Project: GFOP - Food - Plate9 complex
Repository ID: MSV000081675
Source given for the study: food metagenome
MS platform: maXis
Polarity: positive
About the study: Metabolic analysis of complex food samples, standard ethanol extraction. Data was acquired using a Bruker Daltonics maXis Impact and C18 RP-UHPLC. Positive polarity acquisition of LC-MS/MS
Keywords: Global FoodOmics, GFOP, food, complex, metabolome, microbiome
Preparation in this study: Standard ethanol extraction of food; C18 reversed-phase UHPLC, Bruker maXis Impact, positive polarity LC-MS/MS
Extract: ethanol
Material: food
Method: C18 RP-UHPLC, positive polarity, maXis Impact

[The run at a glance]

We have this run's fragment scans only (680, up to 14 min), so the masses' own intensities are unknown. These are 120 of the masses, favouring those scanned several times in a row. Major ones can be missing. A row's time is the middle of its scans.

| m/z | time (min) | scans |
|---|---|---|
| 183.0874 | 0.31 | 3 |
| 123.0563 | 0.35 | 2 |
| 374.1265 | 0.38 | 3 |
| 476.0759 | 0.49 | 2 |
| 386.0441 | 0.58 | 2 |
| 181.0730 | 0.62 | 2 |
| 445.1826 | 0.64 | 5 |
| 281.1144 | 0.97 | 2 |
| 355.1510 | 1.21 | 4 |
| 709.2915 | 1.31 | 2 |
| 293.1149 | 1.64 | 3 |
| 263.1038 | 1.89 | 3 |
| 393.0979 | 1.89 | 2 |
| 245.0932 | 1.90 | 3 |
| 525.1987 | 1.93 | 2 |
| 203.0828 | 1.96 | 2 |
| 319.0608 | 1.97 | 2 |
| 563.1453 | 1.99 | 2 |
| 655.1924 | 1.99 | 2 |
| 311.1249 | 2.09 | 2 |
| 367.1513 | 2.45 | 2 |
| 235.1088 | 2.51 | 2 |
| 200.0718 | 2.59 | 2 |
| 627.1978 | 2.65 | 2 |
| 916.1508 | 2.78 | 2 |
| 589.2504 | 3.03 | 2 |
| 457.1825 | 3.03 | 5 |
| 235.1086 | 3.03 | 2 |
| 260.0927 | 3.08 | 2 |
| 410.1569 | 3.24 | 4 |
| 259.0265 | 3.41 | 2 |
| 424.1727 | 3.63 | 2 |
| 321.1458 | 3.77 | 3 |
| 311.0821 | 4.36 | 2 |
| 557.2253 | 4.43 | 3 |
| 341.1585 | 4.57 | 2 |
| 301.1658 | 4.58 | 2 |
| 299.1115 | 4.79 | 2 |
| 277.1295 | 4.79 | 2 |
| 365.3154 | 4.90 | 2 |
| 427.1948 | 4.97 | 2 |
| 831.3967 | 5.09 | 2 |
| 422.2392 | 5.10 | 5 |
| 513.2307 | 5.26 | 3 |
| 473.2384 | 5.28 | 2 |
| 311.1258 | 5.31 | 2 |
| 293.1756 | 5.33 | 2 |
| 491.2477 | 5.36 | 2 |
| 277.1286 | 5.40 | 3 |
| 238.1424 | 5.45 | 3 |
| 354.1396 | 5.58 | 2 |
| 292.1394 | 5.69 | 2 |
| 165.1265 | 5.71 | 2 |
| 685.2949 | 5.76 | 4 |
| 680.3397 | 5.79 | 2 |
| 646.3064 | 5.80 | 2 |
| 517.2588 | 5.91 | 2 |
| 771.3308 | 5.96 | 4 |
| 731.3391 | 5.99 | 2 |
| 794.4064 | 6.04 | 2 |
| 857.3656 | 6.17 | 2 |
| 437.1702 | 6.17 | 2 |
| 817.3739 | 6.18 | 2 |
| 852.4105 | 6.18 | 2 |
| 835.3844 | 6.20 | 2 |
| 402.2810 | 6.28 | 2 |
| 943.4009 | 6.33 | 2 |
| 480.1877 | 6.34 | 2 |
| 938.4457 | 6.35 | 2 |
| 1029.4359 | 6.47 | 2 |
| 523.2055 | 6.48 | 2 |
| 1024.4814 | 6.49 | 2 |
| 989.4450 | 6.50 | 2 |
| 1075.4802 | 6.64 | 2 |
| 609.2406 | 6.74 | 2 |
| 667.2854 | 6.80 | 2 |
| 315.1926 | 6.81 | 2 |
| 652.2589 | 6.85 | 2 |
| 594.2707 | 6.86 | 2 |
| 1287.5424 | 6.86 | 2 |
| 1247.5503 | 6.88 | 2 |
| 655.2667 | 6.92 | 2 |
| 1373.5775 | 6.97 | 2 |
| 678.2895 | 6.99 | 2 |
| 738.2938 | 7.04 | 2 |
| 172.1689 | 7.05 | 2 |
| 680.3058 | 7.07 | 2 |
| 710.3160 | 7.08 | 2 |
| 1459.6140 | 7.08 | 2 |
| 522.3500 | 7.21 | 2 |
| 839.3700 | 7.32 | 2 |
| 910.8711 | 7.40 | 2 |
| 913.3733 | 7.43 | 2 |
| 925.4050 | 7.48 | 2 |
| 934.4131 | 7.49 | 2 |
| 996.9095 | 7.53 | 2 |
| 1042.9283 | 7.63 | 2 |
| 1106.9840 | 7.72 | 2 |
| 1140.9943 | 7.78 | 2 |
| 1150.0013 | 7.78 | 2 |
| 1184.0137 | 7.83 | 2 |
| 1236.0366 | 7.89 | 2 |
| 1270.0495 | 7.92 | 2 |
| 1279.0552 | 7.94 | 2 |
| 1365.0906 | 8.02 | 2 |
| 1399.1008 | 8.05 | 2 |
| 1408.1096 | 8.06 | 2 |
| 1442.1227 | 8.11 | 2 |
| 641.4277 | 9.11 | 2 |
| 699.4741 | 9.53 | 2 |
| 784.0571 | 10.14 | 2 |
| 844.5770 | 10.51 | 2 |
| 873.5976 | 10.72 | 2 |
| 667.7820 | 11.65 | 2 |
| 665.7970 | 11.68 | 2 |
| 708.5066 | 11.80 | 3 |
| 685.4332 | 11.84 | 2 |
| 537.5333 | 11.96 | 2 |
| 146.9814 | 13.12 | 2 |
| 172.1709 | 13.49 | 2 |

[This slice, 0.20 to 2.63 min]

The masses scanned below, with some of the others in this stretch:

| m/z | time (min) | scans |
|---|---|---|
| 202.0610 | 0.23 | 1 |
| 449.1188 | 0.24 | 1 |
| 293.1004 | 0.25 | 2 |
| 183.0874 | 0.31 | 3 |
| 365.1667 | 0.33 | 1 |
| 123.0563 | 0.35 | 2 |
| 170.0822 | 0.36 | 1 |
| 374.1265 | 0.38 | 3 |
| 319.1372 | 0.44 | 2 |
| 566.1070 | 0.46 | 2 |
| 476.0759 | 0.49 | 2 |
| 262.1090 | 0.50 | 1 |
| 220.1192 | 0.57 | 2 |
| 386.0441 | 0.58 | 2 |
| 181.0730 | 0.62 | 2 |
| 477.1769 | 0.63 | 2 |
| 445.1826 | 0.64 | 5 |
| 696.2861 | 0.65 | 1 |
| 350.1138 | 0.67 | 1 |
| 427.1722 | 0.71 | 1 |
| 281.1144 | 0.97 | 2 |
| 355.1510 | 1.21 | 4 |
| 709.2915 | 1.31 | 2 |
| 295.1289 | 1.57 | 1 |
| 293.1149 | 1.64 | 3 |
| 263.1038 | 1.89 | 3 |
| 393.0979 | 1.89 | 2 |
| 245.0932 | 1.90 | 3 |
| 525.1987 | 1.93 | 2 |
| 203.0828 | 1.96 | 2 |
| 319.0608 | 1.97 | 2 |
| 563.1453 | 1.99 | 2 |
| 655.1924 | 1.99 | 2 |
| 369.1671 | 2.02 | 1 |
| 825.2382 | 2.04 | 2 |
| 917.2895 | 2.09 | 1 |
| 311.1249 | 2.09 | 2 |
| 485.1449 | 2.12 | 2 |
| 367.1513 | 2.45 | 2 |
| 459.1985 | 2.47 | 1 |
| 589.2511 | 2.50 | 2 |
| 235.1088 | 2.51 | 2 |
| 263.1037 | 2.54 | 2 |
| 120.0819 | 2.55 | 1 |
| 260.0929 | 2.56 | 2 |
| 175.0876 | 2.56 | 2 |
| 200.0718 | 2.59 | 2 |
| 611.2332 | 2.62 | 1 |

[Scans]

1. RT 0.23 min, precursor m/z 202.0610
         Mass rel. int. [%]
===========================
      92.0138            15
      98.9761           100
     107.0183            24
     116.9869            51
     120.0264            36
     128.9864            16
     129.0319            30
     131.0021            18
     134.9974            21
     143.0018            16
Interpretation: Reads as calcium adduct ion (CaC4H15N2O3Na+). Confidence 0.51.

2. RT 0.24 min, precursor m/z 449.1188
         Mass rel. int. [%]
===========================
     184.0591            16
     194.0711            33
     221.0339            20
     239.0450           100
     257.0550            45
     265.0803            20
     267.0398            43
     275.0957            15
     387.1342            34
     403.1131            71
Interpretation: Losses from the precursor: CH2O2 to 403.1131. Ranked ion formulas (unconfirmed): C20H21N2O10+ 0.37; C24H21N2O5S+ 0.21.

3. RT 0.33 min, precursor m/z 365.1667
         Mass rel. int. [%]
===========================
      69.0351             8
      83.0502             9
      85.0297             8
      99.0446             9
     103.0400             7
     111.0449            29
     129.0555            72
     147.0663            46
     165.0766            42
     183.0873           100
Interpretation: The ion is C12H29O12+. Another ion of the same compound would help confirm this. Confidence 0.92.

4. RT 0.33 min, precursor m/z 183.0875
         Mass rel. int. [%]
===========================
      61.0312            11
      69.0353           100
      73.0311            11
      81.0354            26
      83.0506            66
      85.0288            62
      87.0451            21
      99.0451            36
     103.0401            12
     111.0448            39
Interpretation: Fragments: 111.0448 C6H7O2+, 99.0451 C5H7O2+, 85.0288 C4H5O2+, 83.0506 C5H7O+, 81.0354 C5H5O+, 69.0353 C4H5O+. C6H14O6, [M+H]+: Mannitol or an isomer (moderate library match). OCC(O)C(O)C(O)C(O)CO

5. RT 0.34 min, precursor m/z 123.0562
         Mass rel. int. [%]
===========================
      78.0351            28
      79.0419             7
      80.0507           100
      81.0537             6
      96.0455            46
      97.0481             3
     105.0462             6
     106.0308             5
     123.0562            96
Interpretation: Peaks explained: 106.0308 C6H4NO+, 105.0462 C6H5N2+, 96.0455 C5H6NO+, 80.0507 C5H6N+, 78.0351 C5H4N+. Best structure, with high confidence: Nicotinamide, NC(=O)c1cccnc1 (C6H6N2O, [M+H]+). Confidence 0.91. Class: Pyridines and derivatives.
Structure candidates for C6H6N2O [M+H]+, most likely first: Nicotinamide, NC(=O)c1cccnc1, p=0.91; something else, p=0.09

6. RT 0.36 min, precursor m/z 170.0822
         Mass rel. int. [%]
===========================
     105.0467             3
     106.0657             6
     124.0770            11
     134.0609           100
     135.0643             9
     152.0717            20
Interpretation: The precursor loses H2O (water) to 152.0717, H4O2 (two waters) to 134.0609. Level 2: pyridoxine | C8H11NO3 | [M+H]+ | Cc1ncc(CO)c(CO)c1O

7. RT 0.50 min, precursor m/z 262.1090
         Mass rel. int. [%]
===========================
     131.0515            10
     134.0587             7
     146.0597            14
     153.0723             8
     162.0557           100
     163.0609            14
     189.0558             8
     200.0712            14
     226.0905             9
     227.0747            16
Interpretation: Assigned ions: 200.0712 C12H10NO2+, 162.0557 C9H8NO2+, 146.0597 C9H8NO+. The ion is C14H16NO4+. Confidence 1.00.

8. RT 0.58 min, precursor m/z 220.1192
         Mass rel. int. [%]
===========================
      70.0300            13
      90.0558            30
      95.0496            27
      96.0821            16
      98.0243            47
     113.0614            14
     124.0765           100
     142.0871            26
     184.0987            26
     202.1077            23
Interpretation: Fragments: 184.0987 C9H14NO3+, 142.0871 C7H12NO2+, 124.0765 C7H10NO+, 98.0243 C4H4NO2+, 95.0496 C6H7O+, 90.0558 C3H8NO2+. Formula C9H17NO5, ion [M+H]+. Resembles pantothenic acid (CC(C)(CO)C(O)C(=O)NCCC(=O)O) but not peak for peak; possibly an isomer.

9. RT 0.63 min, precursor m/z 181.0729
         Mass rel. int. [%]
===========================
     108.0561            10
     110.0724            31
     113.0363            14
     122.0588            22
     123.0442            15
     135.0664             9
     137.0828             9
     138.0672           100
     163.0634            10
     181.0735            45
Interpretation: Peaks explained: 163.0634 C7H7N4O+, 138.0672 C6H8N3O+, 137.0828 C6H9N4+, 113.0363 C4H5N2O2+, 110.0724 C5H8N3+, 108.0561 C5H6N3+. Level 2: Theobromine | C7H8N4O2 | [M+H]+ | Cn1cnc2c1c(=O)[nH]c(=O)n2C

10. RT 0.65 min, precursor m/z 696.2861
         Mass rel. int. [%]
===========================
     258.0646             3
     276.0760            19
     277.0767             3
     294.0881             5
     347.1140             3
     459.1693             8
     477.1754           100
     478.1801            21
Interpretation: Ranked ion formulas (unconfirmed): C33H46NO15+ 0.15; C40H42NO10+ 0.11.

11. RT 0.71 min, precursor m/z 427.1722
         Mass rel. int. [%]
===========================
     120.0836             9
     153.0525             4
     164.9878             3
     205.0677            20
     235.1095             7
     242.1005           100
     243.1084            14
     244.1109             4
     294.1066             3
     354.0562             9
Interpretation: The ion is C19H27N2O9+. Another ion of the same compound would help confirm this. Confidence 0.93.

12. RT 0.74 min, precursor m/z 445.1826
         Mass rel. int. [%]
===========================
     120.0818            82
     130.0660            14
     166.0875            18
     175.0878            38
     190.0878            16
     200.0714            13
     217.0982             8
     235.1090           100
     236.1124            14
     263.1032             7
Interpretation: Fragment formulas: 235.1090 C12H15N2O3+, 175.0878 C10H11N2O+, 120.0818 C8H10N+. C19H29N2O10+; most likely C19H28N2O10 as [M+H]+. No structure assigned. Confidence 0.97.
Structure candidates for C19H28N2O10 [M+H]+, most likely first: NC(CC(=O)O)C(=O)NC(Cc1ccccc1)C(=O)OCC(O)C(O)C(O)C(O)CO (in silico), p=0.20; something else, p=0.80

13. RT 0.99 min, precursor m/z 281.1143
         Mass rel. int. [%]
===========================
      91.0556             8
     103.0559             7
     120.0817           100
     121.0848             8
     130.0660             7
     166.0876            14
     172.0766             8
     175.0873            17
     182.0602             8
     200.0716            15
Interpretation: Peaks explained: 175.0873 C10H11N2O+, 120.0817 C8H10N+. Putatively Asp-Phe (C13H16N2O5, [M+H]+): c1cccc(CC(N=C(O)C(N)CC(=O)O)C(=O)O)c1

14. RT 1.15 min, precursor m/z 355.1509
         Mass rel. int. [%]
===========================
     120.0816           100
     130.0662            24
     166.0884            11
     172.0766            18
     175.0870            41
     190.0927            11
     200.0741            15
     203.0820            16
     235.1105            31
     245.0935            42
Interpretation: Losses from the precursor: C6H12O6 to 175.0870. Likely NC(CC(=O)O)C(=O)NC(Cc1ccccc1)C(=O)OCC(O)CO or a close isomer (C16H22N2O7, [M+H]+). Confidence 0.77.

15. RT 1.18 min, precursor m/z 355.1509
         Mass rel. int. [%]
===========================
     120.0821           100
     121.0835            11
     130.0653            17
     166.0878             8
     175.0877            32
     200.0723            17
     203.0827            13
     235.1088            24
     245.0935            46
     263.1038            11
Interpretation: Losses from the precursor: C6H12O6 to 175.0877. Peaks explained: 245.0935 C13H13N2O3+, 235.1088 C12H15N2O3+, 175.0877 C10H11N2O+, 120.0821 C8H10N+. Likely NC(CC(=O)O)C(=O)NC(Cc1ccccc1)C(=O)OCC(O)CO or a close isomer (C16H22N2O7, [M+H]+). Confidence 0.77.

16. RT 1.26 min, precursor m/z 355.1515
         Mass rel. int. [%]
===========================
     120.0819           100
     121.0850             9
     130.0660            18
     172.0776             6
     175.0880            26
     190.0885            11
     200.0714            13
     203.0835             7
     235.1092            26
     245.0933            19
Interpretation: Losses from the precursor: C6H12O6 to 175.0880. Fragment formulas: 245.0933 C13H13N2O3+, 235.1092 C12H15N2O3+, 175.0880 C10H11N2O+, 120.0819 C8H10N+. Likely NC(CC(=O)O)C(=O)NC(Cc1ccccc1)C(=O)OCC(O)CO or a close isomer (C16H22N2O7, [M+H]+). Confidence 0.78.

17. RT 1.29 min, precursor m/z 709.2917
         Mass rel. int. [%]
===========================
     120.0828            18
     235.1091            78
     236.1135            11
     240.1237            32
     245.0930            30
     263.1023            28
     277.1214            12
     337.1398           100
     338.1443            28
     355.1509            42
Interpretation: Best ion formula, uncertain: C32H45N4O14+. Another ion of the same compound would help confirm this. Confidence 0.76.

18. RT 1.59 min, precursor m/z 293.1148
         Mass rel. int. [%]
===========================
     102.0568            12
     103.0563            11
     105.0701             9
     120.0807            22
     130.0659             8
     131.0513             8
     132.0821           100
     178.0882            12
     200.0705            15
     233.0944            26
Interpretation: C14H17N2O5+; most likely C14H16N2O5 as [M+H]+. No structure assigned. Confidence 0.93.

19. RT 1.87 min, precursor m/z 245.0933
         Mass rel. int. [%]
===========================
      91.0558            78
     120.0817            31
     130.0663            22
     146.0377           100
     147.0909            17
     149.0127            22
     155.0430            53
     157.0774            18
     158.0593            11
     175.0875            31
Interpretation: C13H13N2O3+; most likely C13H12N2O3 as [M+H]+. No structure assigned. A better scan would help confirm this. Confidence 0.70.
Structure candidates for C13H12N2O3 [M+H]+, most likely first: 1-acetyl-3-benzylidenepiperazine-2,5-dione, CC(=O)N1CC(=O)NC(=Cc2ccccc2)C1=O, p=0.44; something else, p=0.56

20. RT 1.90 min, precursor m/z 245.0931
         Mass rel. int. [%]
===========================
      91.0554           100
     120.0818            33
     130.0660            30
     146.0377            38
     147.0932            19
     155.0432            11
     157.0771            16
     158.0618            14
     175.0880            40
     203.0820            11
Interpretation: Losses from the precursor: C2H2O to 203.0820. C13H13N2O3+; most likely C13H12N2O3 as [M+H]+. No structure assigned. A better scan would help confirm this. Confidence 0.71.
Structure candidates for C13H12N2O3 [M+H]+, most likely first: 1-acetyl-3-benzylidenepiperazine-2,5-dione, CC(=O)N1CC(=O)NC(=Cc2ccccc2)C1=O, p=0.44; something else, p=0.56

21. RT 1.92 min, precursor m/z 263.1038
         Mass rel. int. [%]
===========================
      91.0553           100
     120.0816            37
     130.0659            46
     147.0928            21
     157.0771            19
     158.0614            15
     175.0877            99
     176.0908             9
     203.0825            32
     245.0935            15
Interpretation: Losses from the precursor: H2O to 245.0935, C2H4O2 to 203.0825. Fragment formulas: 175.0877 C10H11N2O+, 130.0659 C9H8N+, 120.0816 C8H10N+, 91.0553 C7H7+. Likely O=C(O)CC1NC(=O)C(Cc2ccccc2)NC1=O or a close isomer (C13H14N2O4, [M+H]+). Confidence 0.71. Class: Carboxylic acids and derivatives.

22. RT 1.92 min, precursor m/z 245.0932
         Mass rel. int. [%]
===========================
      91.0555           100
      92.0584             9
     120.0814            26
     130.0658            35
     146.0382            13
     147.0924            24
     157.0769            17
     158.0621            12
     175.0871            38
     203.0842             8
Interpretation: Appears at about the same time as scan 21, and the two masses fit one molecule, C13H14N2O4, as [M+H]+ there and [M+H-H2O]+ here. So this ion is probably C13H13N2O3+.
Structure candidates for C13H12N2O3 [M+H]+, most likely first: 1-acetyl-3-benzylidenepiperazine-2,5-dione, CC(=O)N1CC(=O)NC(=Cc2ccccc2)C1=O, p=0.48; something else, p=0.52

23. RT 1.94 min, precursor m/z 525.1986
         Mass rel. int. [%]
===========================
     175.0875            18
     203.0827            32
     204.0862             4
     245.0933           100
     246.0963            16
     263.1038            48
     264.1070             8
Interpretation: Appears at about the same time as scan 21, and together they fit one molecule, C13H14N2O4, as [M+H]+ there and [2M+H]+ here. The ion is then C26H29N4O8+.

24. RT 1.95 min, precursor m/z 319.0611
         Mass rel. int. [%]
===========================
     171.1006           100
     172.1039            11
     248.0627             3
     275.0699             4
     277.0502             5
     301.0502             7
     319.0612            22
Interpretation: Ranked ion formulas (unconfirmed): C12H17ClN2O4P+ 0.21; C13H17Cl2N2O3+ 0.11.

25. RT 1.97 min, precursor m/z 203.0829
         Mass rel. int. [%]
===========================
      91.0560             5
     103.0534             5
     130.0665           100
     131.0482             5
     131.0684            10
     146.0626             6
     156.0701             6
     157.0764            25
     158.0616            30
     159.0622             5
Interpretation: Peaks explained: 158.0616 C10H8NO+, 157.0764 C10H9N2+, 146.0626 C9H8NO+, 131.0482 C9H7O+, 130.0665 C9H8N+, 103.0534 C8H7+. The ion is C11H11N2O2+. Confidence 1.00.

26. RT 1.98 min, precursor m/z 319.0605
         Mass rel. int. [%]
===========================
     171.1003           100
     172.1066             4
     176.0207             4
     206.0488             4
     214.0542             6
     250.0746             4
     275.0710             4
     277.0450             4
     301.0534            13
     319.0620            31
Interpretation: Ranked ion formulas (unconfirmed): C9H16N2NaO7S+ 0.20.

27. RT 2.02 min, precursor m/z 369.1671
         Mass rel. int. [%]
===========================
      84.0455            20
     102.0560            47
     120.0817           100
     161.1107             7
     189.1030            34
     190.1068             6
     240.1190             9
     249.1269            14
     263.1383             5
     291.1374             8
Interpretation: Losses from the precursor: C6H12O6 to 189.1030. Fragments with one fitting formula: 102.0560 C4H8NO2+, 84.0455 C4H6NO+. Often a marker: 84.0455 (glutamate or glutamine fragment); isomers are possible. Ranked ion formulas (unconfirmed): C17H25N2O7+ 0.24.

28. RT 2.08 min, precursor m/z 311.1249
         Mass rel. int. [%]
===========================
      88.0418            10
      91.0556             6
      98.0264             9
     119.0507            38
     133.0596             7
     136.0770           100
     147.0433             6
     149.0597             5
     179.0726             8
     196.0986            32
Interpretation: Peaks explained: 136.0770 C8H10NO+, 119.0507 C8H7O+. [M+H]+ of C14H18N2O6; a weak lead is COC(=O)C(Cc1ccc(O)cc1)NC(=O)C(N)CC(=O)O or something close to it. Confidence 0.56.

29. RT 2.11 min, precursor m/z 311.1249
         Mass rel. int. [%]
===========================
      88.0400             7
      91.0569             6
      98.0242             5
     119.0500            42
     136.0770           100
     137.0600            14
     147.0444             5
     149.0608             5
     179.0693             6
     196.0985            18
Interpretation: Fragment formulas: 196.0985 C10H14NO3+, 179.0693 C10H11O3+, 137.0600 C8H9O2+, 136.0770 C8H10NO+, 119.0500 C8H7O+, 88.0400 C3H6NO2+. [M+H]+ of C14H18N2O6; a weak lead is COC(=O)C(Cc1ccc(O)cc1)NC(=O)C(N)CC(=O)O or something close to it. Confidence 0.57.

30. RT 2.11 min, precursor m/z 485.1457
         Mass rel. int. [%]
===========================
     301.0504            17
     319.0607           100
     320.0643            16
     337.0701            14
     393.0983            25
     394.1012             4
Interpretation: Ranked ion formulas (unconfirmed): C17H29N2O12S+ 0.23.

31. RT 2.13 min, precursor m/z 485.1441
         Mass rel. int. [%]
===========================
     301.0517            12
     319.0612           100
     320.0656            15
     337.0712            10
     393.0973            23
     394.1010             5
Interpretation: Ranked ion formulas (unconfirmed): C20H25N2O12+ 0.10.

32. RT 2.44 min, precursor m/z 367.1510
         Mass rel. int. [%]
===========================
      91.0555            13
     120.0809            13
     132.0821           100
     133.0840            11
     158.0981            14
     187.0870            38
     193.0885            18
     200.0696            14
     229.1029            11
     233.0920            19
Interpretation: Losses from the precursor: C6H12O6 to 187.0870. Ranked ion formulas (unconfirmed): C17H23N2O7+ 0.46.

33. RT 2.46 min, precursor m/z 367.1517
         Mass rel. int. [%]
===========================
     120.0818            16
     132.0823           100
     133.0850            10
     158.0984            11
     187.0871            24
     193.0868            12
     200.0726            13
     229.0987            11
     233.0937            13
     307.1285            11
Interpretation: Losses from the precursor: C2H4O2 to 307.1285, C6H12O6 to 187.0871. Ranked ion formulas (unconfirmed): C17H23N2O7+ 0.59. Top candidate: [M+H]+ of C17H22N2O7. Under C17H23N2O7+: assigned product ions: 187.0871 C11H11N2O+, 132.0823 C9H10N+, 120.0818 C8H10N+.

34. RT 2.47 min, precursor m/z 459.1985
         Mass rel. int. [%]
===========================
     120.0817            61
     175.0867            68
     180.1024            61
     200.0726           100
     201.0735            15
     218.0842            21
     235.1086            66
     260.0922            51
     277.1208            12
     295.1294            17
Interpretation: Fragments: 235.1086 C12H15N2O3+, 200.0726 C12H10NO2+, 175.0867 C10H11N2O+. [M+H]+ of C20H30N2O10; a weak lead is COC(=O)C(Cc1ccccc1)NC(=O)C(N)CC(=O)OCC(O)C(O)C(O)C(O)CO or something close to it. Confidence 0.67.

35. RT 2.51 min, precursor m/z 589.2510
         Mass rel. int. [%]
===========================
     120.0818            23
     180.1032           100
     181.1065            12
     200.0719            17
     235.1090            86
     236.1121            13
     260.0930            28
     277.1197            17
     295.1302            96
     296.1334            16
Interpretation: Assigned ions: 295.1302 C14H19N2O5+, 260.0930 C14H14NO4+, 235.1090 C12H15N2O3+, 200.0719 C12H10NO2+, 180.1032 C10H14NO2+, 120.0818 C8H10N+. The ion is C28H37N4O10+. Confidence 1.00. Class: Carboxylic acids and derivatives.

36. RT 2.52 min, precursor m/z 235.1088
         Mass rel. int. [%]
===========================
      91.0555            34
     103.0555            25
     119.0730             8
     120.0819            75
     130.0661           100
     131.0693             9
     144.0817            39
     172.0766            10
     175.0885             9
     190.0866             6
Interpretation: Fragments: 130.0661 C9H8N+, 120.0819 C8H10N+. The ion is C12H15N2O3+. Confidence 0.99.

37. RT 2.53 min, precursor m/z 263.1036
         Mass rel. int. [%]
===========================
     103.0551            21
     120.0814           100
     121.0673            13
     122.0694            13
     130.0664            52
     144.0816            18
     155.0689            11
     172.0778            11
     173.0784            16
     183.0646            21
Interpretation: Fragments: 130.0664 C9H8N+, 120.0814 C8H10N+, 103.0551 C8H7+. Best ion formula, uncertain: C13H15N2O4+. Confidence 0.69. Class: Carboxylic acids and derivatives.
Structure candidates, most likely first: O=C(O)CC1NC(=O)C(Cc2ccccc2)NC1=O as [M+H]+, p=0.26; Asp-Phe, NC(CC(=O)O)C(=O)NC(Cc1ccccc1)C(=O)O as [M+H-H2O]+, p=0.07; something else, p=0.67

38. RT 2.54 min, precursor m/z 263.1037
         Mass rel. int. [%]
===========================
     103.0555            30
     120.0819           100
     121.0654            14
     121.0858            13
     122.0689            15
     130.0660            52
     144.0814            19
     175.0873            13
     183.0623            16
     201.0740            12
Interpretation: Fragment formulas: 175.0873 C10H11N2O+, 144.0814 C10H10N+, 130.0660 C9H8N+, 121.0654 C8H9O+, 120.0819 C8H10N+, 103.0555 C8H7+. Best ion formula, uncertain: C13H15N2O4+. Confidence 0.69.
Structure candidates, most likely first: O=C(O)CC1NC(=O)C(Cc2ccccc2)NC1=O as [M+H]+, p=0.26; Asp-Phe, NC(CC(=O)O)C(=O)NC(Cc1ccccc1)C(=O)O as [M+H-H2O]+, p=0.07; something else, p=0.67

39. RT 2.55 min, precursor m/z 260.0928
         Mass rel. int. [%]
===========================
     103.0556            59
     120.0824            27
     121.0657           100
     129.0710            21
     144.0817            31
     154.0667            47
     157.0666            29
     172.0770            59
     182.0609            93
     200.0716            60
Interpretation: Assigned ions: 200.0716 C12H10NO2+, 182.0609 C12H8NO+, 121.0657 C8H9O+. C14H14NO4+; most likely C14H13NO4 as [M+H]+. No structure assigned. Confidence 0.99. Class: Carboxylic acids and derivatives.
Structure candidates for C14H13NO4 [M+H]+, most likely first: methyl 2-(2,5-dioxopyrrol-1-yl)-3-phenylpropanoate, COC(=O)C(Cc1ccccc1)N1C(=O)C=CC1=O, p=0.22; something else, p=0.78

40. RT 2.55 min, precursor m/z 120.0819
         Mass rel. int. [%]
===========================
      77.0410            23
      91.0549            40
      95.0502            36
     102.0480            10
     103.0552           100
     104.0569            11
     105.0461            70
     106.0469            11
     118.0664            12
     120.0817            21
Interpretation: Losses from the precursor: NH3 to 103.0552. Peaks explained: 103.0552 C8H7+, 91.0549 C7H7+. The ion is C8H10N+.

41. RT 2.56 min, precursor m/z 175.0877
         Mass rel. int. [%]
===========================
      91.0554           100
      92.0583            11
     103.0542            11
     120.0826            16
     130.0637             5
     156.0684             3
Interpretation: Fragments: 120.0826 C8H10N+, 103.0542 C8H7+, 91.0554 C7H7+. The ion is C10H11N2O+. Confidence 0.98.

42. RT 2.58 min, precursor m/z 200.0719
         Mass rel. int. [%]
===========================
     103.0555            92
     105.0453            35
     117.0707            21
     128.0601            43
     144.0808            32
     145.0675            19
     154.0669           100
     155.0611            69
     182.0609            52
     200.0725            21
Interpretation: Fragment formulas: 182.0609 C12H8NO+, 154.0669 C11H8N+, 103.0555 C8H7+. The ion is C12H10NO2+. Confidence 0.99.

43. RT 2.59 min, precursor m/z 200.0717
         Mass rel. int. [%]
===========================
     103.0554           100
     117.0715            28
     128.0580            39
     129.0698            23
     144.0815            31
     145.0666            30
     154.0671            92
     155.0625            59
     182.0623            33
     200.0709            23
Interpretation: Losses from the precursor: H2O to 182.0623, CH2O2 to 154.0671. Assigned product ions: 182.0623 C12H8NO+, 154.0671 C11H8N+, 103.0554 C8H7+. Tentatively 1-(2-phenylethenyl)pyrrole-2,5-dione, O=C1C=CC(=O)N1C=Cc1ccccc1 (C12H9NO2, [M+H]+). Confidence 0.56.
Structure candidates for C12H9NO2 [M+H]+, most likely first: 1-(2-phenylethenyl)pyrrole-2,5-dione, O=C1C=CC(=O)N1C=Cc1ccccc1, p=0.56; 1-(7-bicyclo[4.2.0]octa-1,3,5-trienyl)pyrrole-2,5-dione, O=C1C=CC(=O)N1C1Cc2ccccc21, p=0.10; something else, p=0.34

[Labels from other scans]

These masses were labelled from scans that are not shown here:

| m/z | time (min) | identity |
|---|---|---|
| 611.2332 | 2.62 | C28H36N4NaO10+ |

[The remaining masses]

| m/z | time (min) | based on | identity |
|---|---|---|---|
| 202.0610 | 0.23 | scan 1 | probably a calcium adduct ion |
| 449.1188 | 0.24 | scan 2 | unassigned |
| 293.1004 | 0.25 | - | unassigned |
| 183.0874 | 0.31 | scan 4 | tentatively Mannitol or an isomer, C6H14O6 [M+H]+ |
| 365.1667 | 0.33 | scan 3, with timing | probably [2M+H]+ of the molecule that gives 183.0874 (tentatively Mannitol or an isomer) |
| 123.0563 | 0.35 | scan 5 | Nicotinamide, C6H6N2O [M+H]+ |
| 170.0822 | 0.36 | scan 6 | putatively pyridoxine, C8H11NO3 [M+H]+ |
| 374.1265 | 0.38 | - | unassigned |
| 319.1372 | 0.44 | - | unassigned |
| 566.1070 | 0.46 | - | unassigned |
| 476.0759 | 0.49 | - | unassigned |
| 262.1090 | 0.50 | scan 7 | C14H16NO4+ |
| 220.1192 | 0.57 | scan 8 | tentatively pantothenic acid or an isomer, C9H17NO5 [M+H]+ |
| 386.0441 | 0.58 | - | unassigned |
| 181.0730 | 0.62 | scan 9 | putatively Theobromine, C7H8N4O2 [M+H]+ |
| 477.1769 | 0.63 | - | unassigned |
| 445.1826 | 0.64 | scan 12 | probably C19H28N2O10 [M+H]+ |
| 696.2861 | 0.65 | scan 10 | unassigned |
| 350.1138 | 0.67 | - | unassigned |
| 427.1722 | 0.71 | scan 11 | probably C19H27N2O9+ |
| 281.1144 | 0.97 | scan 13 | putatively Asp-Phe, C13H16N2O5 [M+H]+ |
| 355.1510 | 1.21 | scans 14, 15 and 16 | likely NC(CC(=O)O)C(=O)NC(Cc1ccccc1)C(=O)OCC(O)CO or an isomer, C16H22N2O7 [M+H]+ |
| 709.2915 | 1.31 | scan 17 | tentatively C32H45N4O14+ |
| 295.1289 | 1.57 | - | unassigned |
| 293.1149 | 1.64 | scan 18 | probably C14H16N2O5 [M+H]+ |
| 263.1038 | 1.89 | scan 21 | likely O=C(O)CC1NC(=O)C(Cc2ccccc2)NC1=O or an isomer, C13H14N2O4 [M+H]+ |
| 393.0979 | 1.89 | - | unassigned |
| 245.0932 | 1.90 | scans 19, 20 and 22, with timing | probably [M+H-H2O]+ of the molecule that gives 263.1038 (likely O=C(O)CC1NC(=O)C(Cc2ccccc2)NC1=O or an isomer) |
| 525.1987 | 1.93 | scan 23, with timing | probably [2M+H]+ of the molecule that gives 263.1038 (likely O=C(O)CC1NC(=O)C(Cc2ccccc2)NC1=O or an isomer) |
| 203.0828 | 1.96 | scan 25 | C11H11N2O2+ |
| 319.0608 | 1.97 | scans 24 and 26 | unassigned |
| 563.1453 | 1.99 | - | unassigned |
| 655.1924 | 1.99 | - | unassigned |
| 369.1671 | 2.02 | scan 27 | unassigned |
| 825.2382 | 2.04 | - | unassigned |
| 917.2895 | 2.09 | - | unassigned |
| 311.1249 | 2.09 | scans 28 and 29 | tentatively COC(=O)C(Cc1ccc(O)cc1)NC(=O)C(N)CC(=O)O or an isomer, C14H18N2O6 [M+H]+ |
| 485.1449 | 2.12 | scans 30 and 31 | unassigned |
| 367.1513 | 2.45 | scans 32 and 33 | unassigned |
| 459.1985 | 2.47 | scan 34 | tentatively COC(=O)C(Cc1ccccc1)NC(=O)C(N)CC(=O)OCC(O)C(O)C(O)C(O)CO or an isomer, C20H30N2O10 [M+H]+ |
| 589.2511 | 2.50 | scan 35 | C28H37N4O10+ |
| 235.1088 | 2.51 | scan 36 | C12H15N2O3+ |
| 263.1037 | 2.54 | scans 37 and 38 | tentatively C13H15N2O4+ |
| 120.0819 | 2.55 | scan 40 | probably C8H10N+ |
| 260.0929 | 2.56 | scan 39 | probably C14H13NO4 [M+H]+ |
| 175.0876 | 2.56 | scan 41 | C10H11N2O+ |
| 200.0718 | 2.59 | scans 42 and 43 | tentatively 1-(2-phenylethenyl)pyrrole-2,5-dione, C12H9NO2 [M+H]+ |

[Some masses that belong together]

- At 0.31 min, 2 masses probably come from one molecule, tentatively Mannitol or an isomer (C6H14O6): 183.0874 [M+H]+ and 365.1667 [2M+H]+.
- At 1.89 min, 3 masses probably come from one molecule, likely O=C(O)CC1NC(=O)C(Cc2ccccc2)NC1=O or an isomer (C13H14N2O4): 263.1038 [M+H]+, 245.0932 [M+H-H2O]+ and 525.1987 [2M+H]+.